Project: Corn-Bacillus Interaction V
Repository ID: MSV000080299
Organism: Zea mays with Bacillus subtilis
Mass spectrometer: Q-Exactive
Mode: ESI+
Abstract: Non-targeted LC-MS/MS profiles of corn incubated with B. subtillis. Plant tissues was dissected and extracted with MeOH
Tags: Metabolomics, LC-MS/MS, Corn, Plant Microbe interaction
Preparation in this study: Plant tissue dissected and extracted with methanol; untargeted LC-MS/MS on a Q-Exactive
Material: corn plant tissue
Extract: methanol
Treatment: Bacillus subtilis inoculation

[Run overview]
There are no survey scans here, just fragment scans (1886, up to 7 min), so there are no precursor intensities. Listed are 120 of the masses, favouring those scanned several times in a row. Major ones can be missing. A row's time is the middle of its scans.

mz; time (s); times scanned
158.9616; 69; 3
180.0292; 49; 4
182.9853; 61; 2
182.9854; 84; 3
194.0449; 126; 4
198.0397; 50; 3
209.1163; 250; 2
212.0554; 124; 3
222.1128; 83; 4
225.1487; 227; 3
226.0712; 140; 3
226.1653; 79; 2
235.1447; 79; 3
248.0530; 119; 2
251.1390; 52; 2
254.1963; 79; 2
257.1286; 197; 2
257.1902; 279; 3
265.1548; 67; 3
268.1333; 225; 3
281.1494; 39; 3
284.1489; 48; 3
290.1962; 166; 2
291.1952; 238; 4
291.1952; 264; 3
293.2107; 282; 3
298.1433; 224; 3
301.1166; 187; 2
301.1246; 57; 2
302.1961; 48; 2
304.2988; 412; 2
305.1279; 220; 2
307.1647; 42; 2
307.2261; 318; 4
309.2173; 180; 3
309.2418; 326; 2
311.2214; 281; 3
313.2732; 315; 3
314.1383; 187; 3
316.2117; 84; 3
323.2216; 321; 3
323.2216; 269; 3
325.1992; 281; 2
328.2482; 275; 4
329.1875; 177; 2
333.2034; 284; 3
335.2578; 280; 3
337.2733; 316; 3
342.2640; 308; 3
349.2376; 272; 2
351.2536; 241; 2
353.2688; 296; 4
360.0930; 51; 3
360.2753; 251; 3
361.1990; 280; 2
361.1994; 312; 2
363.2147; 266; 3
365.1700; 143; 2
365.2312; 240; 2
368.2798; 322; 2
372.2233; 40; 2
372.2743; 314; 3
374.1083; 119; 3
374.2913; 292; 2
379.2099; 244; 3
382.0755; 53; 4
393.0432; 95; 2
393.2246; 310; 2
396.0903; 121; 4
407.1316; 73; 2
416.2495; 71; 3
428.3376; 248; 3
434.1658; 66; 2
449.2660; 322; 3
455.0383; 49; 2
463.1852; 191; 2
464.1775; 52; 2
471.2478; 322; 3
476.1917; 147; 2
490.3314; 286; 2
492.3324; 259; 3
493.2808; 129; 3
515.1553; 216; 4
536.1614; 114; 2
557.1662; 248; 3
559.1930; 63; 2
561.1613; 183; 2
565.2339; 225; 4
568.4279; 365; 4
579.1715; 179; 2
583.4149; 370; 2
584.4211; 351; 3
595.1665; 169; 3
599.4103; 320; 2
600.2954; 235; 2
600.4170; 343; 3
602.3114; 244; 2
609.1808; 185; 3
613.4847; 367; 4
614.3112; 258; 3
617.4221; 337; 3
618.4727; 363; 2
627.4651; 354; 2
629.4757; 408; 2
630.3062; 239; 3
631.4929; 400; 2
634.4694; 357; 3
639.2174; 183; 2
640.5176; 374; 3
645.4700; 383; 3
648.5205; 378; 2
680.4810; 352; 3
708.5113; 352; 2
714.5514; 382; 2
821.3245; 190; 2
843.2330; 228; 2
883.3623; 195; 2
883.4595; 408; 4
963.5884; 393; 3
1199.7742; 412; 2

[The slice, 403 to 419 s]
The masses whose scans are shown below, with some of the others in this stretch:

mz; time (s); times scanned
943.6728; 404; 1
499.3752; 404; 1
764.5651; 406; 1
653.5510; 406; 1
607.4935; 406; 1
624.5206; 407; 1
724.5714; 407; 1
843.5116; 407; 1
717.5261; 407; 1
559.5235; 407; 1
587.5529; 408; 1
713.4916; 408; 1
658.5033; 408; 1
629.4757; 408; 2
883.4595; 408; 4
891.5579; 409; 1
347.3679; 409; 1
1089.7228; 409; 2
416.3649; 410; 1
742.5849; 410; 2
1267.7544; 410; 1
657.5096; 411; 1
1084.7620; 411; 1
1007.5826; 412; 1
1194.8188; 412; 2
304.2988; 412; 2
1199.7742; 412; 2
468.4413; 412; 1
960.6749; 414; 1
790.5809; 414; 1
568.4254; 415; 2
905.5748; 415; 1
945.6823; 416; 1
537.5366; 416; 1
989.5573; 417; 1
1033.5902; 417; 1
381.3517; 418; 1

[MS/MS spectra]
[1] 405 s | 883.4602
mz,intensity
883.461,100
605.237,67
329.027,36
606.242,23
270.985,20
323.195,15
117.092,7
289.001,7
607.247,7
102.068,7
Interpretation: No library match. Formula: undetermined.

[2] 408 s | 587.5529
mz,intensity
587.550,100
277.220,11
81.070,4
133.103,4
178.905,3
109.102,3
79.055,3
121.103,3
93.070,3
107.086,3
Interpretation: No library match. Formula: undetermined. Small ions: 107.086 C8H11+, 93.070 C7H9+, 81.070 C6H9+, 79.055 C6H7+.

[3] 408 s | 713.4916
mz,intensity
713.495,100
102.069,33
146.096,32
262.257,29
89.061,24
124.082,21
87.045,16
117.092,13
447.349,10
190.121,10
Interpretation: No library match. Formula: undetermined. Small ions: 87.045 C4H7O2+.

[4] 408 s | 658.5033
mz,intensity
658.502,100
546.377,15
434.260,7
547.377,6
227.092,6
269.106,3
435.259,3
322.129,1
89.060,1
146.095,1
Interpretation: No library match. Formula: undetermined. Small ions: 89.060 C4H9O2+.

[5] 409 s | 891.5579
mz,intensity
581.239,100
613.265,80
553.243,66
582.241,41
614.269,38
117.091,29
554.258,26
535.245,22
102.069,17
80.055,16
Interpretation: Tentative composition C54H73N4O7+. The selected precursor is its M+2 isotope peak.

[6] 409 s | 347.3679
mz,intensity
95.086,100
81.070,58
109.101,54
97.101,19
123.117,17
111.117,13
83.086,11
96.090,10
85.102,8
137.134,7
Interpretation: Tentative composition C25H47+.
Fragment ions: 123.117 = C9H15+ | 111.117 = C8H15+ | 109.101 = C8H13+ | 97.101 = C7H13+ | 95.086 = C7H11+ | 85.102 = C6H13+ | 83.086 = C6H11+ | 81.070 = C6H9+

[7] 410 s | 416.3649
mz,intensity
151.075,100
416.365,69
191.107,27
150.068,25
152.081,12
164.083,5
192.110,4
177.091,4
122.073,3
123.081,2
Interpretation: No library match. Tentative formulas, best first: C24H51NO2P+, score 0.15.

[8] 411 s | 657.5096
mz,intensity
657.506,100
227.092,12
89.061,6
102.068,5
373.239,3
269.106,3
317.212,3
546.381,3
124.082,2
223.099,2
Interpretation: Tentative composition C39H70NaO6+. A better scan would help confirm this.

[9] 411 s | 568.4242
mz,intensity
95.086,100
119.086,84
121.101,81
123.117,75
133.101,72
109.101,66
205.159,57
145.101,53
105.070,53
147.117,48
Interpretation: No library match. Formula: undetermined. Small ions: 147.117 C11H15+, 145.101 C11H13+, 133.101 C10H13+, 123.117 C9H15+, 119.086 C9H11+, 109.101 C8H13+, 105.070 C8H9+, 95.086 C7H11+.

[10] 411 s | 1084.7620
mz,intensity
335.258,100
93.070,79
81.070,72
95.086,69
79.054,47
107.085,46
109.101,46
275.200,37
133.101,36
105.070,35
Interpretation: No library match. Formula: undetermined. Small ions: 133.101 C10H13+, 109.101 C8H13+, 107.085 C8H11+, 105.070 C8H9+, 95.086 C7H11+, 93.070 C7H9+, 81.070 C6H9+, 79.054 C6H7+.

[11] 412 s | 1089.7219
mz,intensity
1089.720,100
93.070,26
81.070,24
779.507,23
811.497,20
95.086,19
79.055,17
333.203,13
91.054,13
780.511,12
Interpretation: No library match. Formula: undetermined. Small ions: 95.086 C7H11+, 93.070 C7H9+, 91.054 C7H7+, 81.070 C6H9+, 79.055 C6H7+.

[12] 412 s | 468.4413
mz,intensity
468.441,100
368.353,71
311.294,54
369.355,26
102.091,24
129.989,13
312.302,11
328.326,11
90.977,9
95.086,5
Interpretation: [M+H]+ of C29H57NO3; a weak lead is CCCCCCCCCCCCCCCCCC(=O)OCCN1C(C)(C)CC(O)CC1(C)C or something close to it. Likely class: Fatty Acyls.
Fragment ions: 468.441 = precursor | 368.353 = C23H46NO2+ | 311.294 = C20H39O2+ | 102.091 = C5H12NO+ | 95.086 = C7H11+

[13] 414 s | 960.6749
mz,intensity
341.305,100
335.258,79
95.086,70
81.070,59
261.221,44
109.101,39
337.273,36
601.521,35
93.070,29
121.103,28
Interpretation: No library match. Formula: undetermined. Small ions: 109.101 C8H13+, 95.086 C7H11+, 93.070 C7H9+, 81.070 C6H9+.

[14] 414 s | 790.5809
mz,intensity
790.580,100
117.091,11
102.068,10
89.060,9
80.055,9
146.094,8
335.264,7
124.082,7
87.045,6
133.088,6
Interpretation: A weak lead: HexCer 38:3;O3, C44H81NO9, [M+Na]+. Another ion of the same compound would help confirm this.
Fragment ions: 790.580 = precursor | 146.094 = C8H13NNa+ | 117.091 = C6H13O2+ | 87.045 = C4H7O2+

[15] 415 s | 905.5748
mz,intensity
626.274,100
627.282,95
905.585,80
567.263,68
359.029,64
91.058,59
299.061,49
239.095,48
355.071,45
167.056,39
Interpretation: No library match. Formula: undetermined.

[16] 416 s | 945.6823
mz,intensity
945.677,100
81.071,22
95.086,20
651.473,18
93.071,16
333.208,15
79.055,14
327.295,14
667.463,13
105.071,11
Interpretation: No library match. Formula: undetermined.

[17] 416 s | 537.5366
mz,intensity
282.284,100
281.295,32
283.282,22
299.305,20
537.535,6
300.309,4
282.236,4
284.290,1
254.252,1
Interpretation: Tentative composition C34H69N2O2+. A better scan would help confirm this. Much of the strong signal is not assigned to this ion.

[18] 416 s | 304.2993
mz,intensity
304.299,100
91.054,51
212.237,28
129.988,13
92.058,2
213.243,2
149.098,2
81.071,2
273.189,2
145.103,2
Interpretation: Benzododecinium, CCCCCCCCCCCC[N+](C)(C)Cc1ccccc1 or a close isomer (C21H38N, [M]+). Likely class: Benzene and substituted derivatives. A better scan would help confirm this.
Fragment ions: 304.299 = precursor | 212.237 = C14H30N+ loss of C7H8 | 91.054 = C7H7+

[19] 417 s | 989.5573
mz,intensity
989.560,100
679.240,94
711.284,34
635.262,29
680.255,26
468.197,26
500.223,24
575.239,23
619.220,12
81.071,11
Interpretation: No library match. Formula: undetermined.

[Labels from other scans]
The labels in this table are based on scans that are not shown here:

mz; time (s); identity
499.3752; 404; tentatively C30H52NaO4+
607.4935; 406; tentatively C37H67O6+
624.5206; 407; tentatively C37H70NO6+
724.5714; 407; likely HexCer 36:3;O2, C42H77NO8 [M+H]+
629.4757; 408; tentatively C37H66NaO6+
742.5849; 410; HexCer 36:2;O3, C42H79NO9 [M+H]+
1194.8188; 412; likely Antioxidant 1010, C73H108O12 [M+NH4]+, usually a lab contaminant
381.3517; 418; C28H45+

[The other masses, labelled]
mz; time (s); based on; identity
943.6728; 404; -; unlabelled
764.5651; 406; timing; probably [M+Na]+ of the molecule that gives 742.5849 (HexCer 36:2;O3)
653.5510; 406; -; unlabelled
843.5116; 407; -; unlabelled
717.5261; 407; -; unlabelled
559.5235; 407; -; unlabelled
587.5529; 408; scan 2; unlabelled
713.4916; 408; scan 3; unlabelled
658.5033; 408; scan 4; unlabelled
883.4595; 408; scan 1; unlabelled
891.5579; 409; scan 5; perhaps an isotope peak of C54H73N4O7+
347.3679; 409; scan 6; tentatively C25H47+
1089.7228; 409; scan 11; unlabelled
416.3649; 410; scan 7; unlabelled
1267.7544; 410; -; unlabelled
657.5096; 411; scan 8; tentatively C39H70NaO6+
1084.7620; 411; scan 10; unlabelled
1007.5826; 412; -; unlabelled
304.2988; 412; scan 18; likely Benzododecinium or an isomer, C21H38N [M]+, usually a lab contaminant
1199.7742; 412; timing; probably [M+Na]+ of the molecule that gives 1194.8188 (likely Antioxidant 1010), usually a lab contaminant
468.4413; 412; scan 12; tentatively CCCCCCCCCCCCCCCCCC(=O)OCCN1C(C)(C)CC(O)CC1(C)C or an isomer, C29H57NO3 [M+H]+, usually a lab contaminant
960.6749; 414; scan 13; unlabelled
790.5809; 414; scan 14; tentatively HexCer 38:3;O3, C44H81NO9 [M+Na]+
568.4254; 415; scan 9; unlabelled
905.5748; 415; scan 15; unlabelled
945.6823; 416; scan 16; unlabelled
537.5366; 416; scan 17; tentatively C34H69N2O2+ (the spectrum may be mixed)
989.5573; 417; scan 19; unlabelled
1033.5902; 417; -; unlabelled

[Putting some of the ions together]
- At 410 s, 2 masses probably come from one molecule, HexCer 36:2;O3 (C42H79NO9): 742.5849 [M+H]+ and 764.5651 [M+Na]+.
- At 412 s, 2 masses probably come from one molecule, likely Antioxidant 1010 (C73H108O12), usually a lab contaminant: 1194.8188 [M+NH4]+ and 1199.7742 [M+Na]+.